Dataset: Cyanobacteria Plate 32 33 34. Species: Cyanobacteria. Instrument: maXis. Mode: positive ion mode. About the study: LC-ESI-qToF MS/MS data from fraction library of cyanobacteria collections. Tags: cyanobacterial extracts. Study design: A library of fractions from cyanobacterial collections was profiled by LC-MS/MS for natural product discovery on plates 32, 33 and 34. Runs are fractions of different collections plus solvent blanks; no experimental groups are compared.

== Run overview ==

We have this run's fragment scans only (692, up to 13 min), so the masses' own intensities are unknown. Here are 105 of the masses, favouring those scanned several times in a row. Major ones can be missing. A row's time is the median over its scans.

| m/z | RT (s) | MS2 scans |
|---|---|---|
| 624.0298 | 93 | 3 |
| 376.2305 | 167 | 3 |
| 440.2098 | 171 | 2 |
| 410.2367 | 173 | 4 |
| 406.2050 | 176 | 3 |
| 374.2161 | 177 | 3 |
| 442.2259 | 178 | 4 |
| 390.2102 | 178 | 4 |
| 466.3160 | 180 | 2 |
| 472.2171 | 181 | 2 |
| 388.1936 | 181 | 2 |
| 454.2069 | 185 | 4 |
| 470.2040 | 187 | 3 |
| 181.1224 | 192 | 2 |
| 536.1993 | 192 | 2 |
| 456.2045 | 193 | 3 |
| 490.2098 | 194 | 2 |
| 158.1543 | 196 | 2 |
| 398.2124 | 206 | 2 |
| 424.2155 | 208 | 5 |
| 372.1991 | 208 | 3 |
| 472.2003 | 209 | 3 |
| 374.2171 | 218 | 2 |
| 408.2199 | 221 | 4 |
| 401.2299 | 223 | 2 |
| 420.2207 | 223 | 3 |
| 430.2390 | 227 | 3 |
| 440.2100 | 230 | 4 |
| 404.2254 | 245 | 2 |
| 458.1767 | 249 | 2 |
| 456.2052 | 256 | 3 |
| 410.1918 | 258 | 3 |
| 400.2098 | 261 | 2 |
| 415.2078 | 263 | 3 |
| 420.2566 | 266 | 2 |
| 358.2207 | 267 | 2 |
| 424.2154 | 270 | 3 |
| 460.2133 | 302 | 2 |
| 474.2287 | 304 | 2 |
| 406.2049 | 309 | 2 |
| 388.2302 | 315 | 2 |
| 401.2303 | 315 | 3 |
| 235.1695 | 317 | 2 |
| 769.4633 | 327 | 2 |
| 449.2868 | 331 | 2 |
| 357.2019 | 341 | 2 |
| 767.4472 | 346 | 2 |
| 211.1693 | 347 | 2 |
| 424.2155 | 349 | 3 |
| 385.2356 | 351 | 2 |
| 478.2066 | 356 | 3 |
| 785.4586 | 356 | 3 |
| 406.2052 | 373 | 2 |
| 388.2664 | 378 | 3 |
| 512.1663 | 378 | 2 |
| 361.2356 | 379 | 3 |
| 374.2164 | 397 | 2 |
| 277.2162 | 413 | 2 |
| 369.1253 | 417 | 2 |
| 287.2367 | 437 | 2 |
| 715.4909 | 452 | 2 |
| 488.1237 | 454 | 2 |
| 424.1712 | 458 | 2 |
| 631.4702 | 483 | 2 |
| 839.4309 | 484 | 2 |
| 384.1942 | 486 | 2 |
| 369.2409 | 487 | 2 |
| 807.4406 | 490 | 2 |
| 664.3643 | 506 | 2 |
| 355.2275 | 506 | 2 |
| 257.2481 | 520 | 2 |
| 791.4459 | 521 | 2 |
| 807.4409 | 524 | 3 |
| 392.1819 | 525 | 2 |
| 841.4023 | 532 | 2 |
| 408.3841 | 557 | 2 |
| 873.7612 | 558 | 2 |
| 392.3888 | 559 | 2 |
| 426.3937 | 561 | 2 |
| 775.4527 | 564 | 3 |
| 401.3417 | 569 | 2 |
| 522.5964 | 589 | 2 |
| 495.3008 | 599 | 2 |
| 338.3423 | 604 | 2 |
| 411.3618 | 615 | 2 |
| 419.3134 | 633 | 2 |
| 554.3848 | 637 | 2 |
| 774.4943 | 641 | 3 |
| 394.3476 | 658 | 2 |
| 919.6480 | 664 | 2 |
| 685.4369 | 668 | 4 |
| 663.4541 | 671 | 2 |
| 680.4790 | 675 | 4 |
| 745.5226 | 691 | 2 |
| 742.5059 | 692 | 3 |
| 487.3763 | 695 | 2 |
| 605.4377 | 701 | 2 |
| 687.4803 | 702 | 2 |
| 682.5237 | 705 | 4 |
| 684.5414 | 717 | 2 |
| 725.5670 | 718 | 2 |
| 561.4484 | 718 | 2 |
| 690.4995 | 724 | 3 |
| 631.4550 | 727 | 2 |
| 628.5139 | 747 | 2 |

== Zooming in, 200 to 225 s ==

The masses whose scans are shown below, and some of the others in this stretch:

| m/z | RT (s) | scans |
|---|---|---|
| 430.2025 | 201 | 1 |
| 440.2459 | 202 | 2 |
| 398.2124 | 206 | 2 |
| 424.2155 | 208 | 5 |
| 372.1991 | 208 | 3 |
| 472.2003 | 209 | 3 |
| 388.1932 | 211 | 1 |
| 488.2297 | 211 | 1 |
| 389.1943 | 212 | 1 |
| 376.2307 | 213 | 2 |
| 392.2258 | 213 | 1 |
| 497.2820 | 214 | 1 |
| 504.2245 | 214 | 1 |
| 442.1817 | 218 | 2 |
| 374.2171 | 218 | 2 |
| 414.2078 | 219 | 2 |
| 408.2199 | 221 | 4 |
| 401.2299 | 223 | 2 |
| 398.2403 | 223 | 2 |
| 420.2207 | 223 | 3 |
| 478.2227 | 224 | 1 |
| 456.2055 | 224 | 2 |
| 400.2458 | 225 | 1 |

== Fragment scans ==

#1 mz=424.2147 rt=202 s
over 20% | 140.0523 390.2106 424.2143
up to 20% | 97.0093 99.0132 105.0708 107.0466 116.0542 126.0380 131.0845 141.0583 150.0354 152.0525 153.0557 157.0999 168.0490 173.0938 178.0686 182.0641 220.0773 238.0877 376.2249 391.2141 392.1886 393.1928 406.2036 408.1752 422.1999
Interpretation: Precursor loses H2O to 406.2036, CH4O to 392.1886. Low-mass fragments fit 105.0708 C8H9+. Formula: undetermined. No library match.

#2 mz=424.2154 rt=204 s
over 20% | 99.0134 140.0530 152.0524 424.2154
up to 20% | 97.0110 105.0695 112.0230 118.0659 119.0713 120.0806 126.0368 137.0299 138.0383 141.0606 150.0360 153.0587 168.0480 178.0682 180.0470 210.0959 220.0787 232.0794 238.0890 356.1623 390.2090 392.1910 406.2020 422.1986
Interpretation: Candidate ion formulas, none certain: C22H34NO5S+ 0.79. Top candidate: [M+H]+ of C22H33NO5S. Assuming C22H34NO5S+: assigned product ions: 406.2020 C22H32NO4S+, 392.1910 C21H30NO4S+, 238.0890 C12H16NO2S+, 232.0794 C13H14NOS+, 220.0787 C12H14NOS+, 210.0959 C11H16NOS+, 180.0470 C9H10NOS+, 178.0682 C10H12NS+, 168.0480 C8H10NOS+, 152.0524 C8H10NS+, 150.0360 C8H8NS+, 140.0530 C7H10NS+, 126.0368 C6H8NS+, 120.0806 C8H10N+, 118.0659 C8H8N+, 112.0230 CH6NO5+, 105.0695 C8H9+, 97.0110 C5H5S+. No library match.

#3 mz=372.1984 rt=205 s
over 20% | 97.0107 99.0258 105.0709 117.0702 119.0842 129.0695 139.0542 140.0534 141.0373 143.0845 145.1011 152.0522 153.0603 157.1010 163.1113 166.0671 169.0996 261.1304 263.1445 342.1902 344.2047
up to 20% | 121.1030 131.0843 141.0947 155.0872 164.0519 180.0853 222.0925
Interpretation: Precursor loses CO to 344.2047. Low-mass fragments fit 157.1010 C12H13+, 145.1011 C11H13+, 129.0695 C10H9+, 117.0702 C9H9+, 105.0709 C8H9+. Candidate ion formulas, none certain: C22H30NO2S+ 0.27. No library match.

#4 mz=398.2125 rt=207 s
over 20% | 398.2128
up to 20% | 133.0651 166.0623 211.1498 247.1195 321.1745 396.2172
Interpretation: Ion formula probably C22H33NNaO2S+. This ion alone may not settle the call. Confidence 0.73.
Assigned peaks: 133.0651 C9H9O+; 166.0623 C10H9NNa+; 211.1498 C11H24NaS+ loss of C11H9NO2; 398.2128 precursor

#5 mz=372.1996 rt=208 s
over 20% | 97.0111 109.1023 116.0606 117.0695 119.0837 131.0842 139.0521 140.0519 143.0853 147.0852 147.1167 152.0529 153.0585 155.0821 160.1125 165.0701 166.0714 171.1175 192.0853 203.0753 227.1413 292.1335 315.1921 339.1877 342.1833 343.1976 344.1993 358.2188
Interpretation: Ion formula probably C22H30NO2S+. This ion alone may not settle the call.

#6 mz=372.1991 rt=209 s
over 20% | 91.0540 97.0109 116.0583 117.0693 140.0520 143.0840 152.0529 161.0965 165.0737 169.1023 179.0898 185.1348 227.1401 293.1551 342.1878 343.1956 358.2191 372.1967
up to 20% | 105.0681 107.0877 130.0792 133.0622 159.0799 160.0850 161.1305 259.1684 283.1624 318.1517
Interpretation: Ion formula probably C22H30NO2S+. This ion alone may not settle the call. Confidence 0.55.
Assigned peaks: 91.0540 C7H7+; 97.0109 C5H5S+; 117.0693 C9H9+; 140.0520 C7H10NS+; 152.0529 C8H10NS+; 159.0799 C11H11O+; 161.0965 C11H13O+; 165.0737 C10H13S+; 179.0898 C11H15S+ loss of C11H15NO2; 185.1348 C11H21S+ loss of C11H9NO2; 259.1684 C17H23O2+ loss of C5H7NS; 318.1517 C18H24NO2S+ loss of C4H6; 342.1878 C21H28NOS+ loss of CH2O; 343.1956 C21H29NOS+•; 372.1967 precursor

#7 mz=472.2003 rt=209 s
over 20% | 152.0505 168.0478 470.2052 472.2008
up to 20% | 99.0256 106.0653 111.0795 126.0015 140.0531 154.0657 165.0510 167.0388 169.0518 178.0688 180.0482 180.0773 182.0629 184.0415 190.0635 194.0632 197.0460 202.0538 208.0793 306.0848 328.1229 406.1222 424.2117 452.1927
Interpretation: Precursor loses HF to 452.1927. Low-mass fragments fit 152.0505 C11H6N+, 106.0653 C7H8N+. Formula: undetermined. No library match.

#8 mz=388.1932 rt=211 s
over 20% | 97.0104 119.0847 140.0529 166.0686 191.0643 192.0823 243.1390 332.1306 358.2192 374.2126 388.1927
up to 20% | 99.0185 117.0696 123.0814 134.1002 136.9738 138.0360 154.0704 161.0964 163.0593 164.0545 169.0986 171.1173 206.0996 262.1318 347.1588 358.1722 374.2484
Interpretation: Precursor loses C4H8 to 332.1306. Low-mass fragments fit 171.1173 C13H15+, 123.0814 C8H11O+, 117.0696 C9H9+, 99.0185 C3H3N2O2+. Formula: undetermined. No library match.

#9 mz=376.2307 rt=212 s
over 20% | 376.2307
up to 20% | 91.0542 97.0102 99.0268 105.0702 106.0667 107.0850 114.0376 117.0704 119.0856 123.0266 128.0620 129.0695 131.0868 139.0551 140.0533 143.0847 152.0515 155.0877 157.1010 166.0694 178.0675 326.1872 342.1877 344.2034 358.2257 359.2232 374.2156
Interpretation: C22H34NO2S+; most likely C22H33NO2S as [M+H]+. No structure assigned. Confidence 0.76.
Assigned peaks: 91.0542 C7H7+; 97.0102 C5H5S+; 99.0268 C5H7S+; 105.0702 C8H9+; 107.0850 C8H11+; 114.0376 C5H8NS+; 117.0704 C9H9+; 119.0856 C9H11+; 123.0266 C7H7S+; 128.0620 C10H8+•; 129.0695 C10H9+; 139.0551 C11H7+; 140.0533 C7H10NS+; 143.0847 C11H11+; 155.0877 C9H15S+; 157.1010 C12H13+; 166.0694 C9H12NS+; 178.0675 C10H12NS+ loss of C12H22O2; 342.1877 C21H28NOS+; 344.2034 C21H30NOS+ loss of CH4O; 376.2307 precursor

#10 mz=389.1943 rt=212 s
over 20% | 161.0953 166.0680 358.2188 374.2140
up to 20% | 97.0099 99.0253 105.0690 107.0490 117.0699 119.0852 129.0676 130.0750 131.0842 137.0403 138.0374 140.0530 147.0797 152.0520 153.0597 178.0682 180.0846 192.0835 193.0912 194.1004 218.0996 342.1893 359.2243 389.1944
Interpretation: Ion formula probably C20H30NaO6+. This scan alone may not settle the call. Some main peaks are unassigned, so the spectrum may be mixed.

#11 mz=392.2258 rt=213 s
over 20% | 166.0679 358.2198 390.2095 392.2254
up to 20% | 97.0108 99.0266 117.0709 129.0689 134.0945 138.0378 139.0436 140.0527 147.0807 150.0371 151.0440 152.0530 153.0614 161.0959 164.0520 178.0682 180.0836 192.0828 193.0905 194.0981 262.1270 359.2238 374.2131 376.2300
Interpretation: Ion formula probably C22H34NO3S+. Confidence 0.65.
Assigned peaks: 97.0108 C5H5S+; 99.0266 C5H7S+; 117.0709 C9H9+; 129.0689 C10H9+; 138.0378 C7H8NS+; 140.0527 C7H10NS+; 147.0807 C10H11O+; 150.0371 C8H8NS+; 152.0530 C8H10NS+; 161.0959 C11H13O+; 164.0520 C9H10NS+; 166.0679 C9H12NS+; 178.0682 C10H12NS+; 180.0836 C10H14NS+; 192.0828 C11H14NS+; 193.0905 C11H15NS+•; 262.1270 C15H20NOS+ loss of C7H14O2; 374.2131 C22H32NO2S+ loss of H2O; 392.2254 precursor

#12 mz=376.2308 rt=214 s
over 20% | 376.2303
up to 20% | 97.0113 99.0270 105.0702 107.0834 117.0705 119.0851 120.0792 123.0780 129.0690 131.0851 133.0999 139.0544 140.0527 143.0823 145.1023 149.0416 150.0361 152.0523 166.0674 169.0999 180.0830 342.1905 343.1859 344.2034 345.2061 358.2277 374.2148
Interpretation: Ion formula probably C22H34NO2S+.

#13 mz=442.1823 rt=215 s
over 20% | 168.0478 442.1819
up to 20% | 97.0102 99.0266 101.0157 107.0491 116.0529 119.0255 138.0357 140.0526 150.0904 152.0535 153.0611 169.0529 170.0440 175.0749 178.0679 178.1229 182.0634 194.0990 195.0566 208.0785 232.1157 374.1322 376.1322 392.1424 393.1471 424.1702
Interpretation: Precursor loses H2O to 424.1702. Formula: undetermined. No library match.

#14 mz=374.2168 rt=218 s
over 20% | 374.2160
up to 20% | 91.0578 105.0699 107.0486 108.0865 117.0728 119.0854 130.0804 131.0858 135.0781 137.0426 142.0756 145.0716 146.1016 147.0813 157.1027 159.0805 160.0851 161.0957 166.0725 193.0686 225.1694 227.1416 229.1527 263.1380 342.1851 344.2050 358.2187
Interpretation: Precursor loses CH2O to 344.2050. Low-mass fragments fit 131.0858 C10H11+, 119.0854 C9H11+, 105.0699 C8H9+. Formula: undetermined. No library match.

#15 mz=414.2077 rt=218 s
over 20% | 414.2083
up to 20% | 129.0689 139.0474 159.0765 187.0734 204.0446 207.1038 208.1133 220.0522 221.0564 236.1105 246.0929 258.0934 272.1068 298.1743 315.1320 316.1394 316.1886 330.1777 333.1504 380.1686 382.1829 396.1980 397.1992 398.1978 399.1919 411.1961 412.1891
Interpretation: Ion formula probably C22H33NNaO3S+. This ion alone may not settle the call. Confidence 0.81.
Assigned peaks: 129.0689 C10H9+; 187.0734 C10H12NaO2+; 207.1038 C9H19O3S+; 236.1105 C13H18NOS+ loss of C9H15NaO2; 272.1068 C14H19NNaOS+ loss of C8H14O2; 382.1829 C21H29NNaO2S+ loss of CH4O; 396.1980 C22H31NNaO2S+ loss of H2O; 414.2083 precursor

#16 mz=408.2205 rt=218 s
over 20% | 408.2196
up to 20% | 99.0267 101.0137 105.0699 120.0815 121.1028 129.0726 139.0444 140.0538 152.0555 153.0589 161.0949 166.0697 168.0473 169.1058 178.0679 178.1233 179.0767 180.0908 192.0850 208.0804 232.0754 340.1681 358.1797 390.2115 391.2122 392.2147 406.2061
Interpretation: Ion formula probably C22H34NO4S+. This scan alone may not settle the call. Confidence 0.87.
Assigned peaks: 99.0267 C5H7S+; 105.0699 C8H9+; 120.0815 C8H10N+; 129.0726 C7H13S+; 139.0444 C7H9NS+•; 140.0538 C7H10NS+; 153.0589 C5H13O3S+; 161.0949 C11H13O+; 168.0473 C8H10NOS+; 178.0679 C10H12NS+; 178.1233 C11H16NO+; 179.0767 C10H13NS+•; 192.0850 C11H14NS+; 208.0804 C11H14NOS+; 340.1681 C18H28O4S+•; 390.2115 C22H32NO3S+ loss of H2O; 408.2196 precursor

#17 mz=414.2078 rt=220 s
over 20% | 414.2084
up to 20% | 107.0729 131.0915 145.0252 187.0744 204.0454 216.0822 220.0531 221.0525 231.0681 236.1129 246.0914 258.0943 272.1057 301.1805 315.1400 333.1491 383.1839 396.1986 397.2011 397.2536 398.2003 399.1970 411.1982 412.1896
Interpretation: Ion formula probably C22H33NNaO3S+. This ion alone may not settle the call. Confidence 0.86.
Assigned peaks: 145.0252 C7H6NaO2+; 187.0744 C12H11O2+; 216.0822 C11H15NNaS+ loss of C11H18O3; 258.0943 C15H16NOS+; 333.1491 C17H26NaO3S+ loss of C5H7N; 396.1986 C22H31NNaO2S+ loss of H2O; 414.2084 precursor

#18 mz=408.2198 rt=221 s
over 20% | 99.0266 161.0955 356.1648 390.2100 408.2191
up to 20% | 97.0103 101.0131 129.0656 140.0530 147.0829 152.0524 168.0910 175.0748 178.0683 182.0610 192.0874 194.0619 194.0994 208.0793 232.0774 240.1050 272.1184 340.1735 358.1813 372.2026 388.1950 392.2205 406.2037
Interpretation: Ion formula probably C22H34NO4S+. This scan alone may not settle the call. Confidence 0.82.
Assigned peaks: 97.0103 C5H5S+; 99.0266 C5H7S+; 140.0530 C7H10NS+; 147.0829 C7H15OS+; 152.0524 C8H10NS+; 161.0955 C11H13O+; 175.0748 C11H11O2+; 178.0683 C10H12NS+; 194.0994 C11H16NS+; 208.0793 C11H14NOS+; 232.0774 C13H14NOS+ loss of C9H20O3; 240.1050 C12H18NO2S+ loss of C10H16O2; 340.1735 C21H26NOS+; 358.1813 C21H28NO2S+; 390.2100 C22H32NO3S+ loss of H2O; 408.2191 precursor

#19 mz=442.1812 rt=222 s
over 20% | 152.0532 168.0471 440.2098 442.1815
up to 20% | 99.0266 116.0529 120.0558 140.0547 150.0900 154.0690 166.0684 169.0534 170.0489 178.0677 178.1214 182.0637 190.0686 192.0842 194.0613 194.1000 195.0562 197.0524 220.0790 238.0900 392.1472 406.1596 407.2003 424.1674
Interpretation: Precursor loses 2 H2O to 406.1596. Formula: undetermined. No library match.

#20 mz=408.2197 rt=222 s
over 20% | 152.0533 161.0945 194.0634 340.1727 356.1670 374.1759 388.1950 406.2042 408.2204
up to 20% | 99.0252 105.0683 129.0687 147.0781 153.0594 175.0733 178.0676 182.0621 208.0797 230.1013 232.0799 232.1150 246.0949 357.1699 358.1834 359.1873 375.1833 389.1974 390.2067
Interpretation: Ion formula probably C22H34NO4S+. This scan alone may not settle the call.

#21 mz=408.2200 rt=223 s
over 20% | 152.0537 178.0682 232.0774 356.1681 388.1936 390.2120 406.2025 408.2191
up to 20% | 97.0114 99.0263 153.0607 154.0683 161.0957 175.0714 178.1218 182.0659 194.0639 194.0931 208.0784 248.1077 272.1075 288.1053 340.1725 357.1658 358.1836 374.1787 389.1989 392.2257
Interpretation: Ion formula probably C22H34NO4S+. This scan alone may not settle the call. Confidence 0.73.
Assigned peaks: 97.0114 C5H5S+; 99.0263 C5H7S+; 152.0537 C8H10NS+; 153.0607 C8H11NS+•; 154.0683 C8H12NS+; 161.0957 C11H13O+; 178.0682 C10H12NS+; 178.1218 C11H16NO+; 194.0639 C10H12NOS+; 194.0931 C11H14O3+•; 208.0784 C11H14NOS+; 232.0774 C13H14NOS+ loss of C9H20O3; 272.1075 C13H20O4S+•; 340.1725 C21H26NOS+; 356.1681 C21H26NO2S+; 358.1836 C21H28NO2S+; 374.1787 C21H28NO3S+; 390.2120 C22H32NO3S+ loss of H2O; 408.2191 precursor

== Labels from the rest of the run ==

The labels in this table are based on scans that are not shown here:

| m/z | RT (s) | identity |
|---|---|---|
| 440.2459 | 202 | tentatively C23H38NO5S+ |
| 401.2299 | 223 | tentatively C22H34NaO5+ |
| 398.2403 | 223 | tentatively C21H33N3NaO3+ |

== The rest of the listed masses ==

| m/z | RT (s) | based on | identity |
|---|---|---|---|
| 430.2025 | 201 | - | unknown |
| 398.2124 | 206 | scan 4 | tentatively C22H33NNaO2S+ |
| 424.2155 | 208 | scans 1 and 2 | unknown |
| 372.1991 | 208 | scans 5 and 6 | tentatively C22H30NO2S+ |
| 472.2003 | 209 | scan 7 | unknown |
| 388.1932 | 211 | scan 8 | unknown |
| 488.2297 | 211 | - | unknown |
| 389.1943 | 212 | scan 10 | tentatively C20H30NaO6+ (the spectrum may be mixed) |
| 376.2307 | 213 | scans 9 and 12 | probably C22H33NO2S [M+H]+ |
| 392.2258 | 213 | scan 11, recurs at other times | tentatively C22H34NO3S+ (perhaps background, or a peak's tail) |
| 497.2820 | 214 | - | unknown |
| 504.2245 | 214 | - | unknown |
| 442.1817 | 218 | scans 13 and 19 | unknown |
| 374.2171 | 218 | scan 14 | unknown |
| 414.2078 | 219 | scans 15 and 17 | tentatively C22H33NNaO3S+ |
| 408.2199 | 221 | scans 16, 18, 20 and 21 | tentatively C22H34NO4S+ |
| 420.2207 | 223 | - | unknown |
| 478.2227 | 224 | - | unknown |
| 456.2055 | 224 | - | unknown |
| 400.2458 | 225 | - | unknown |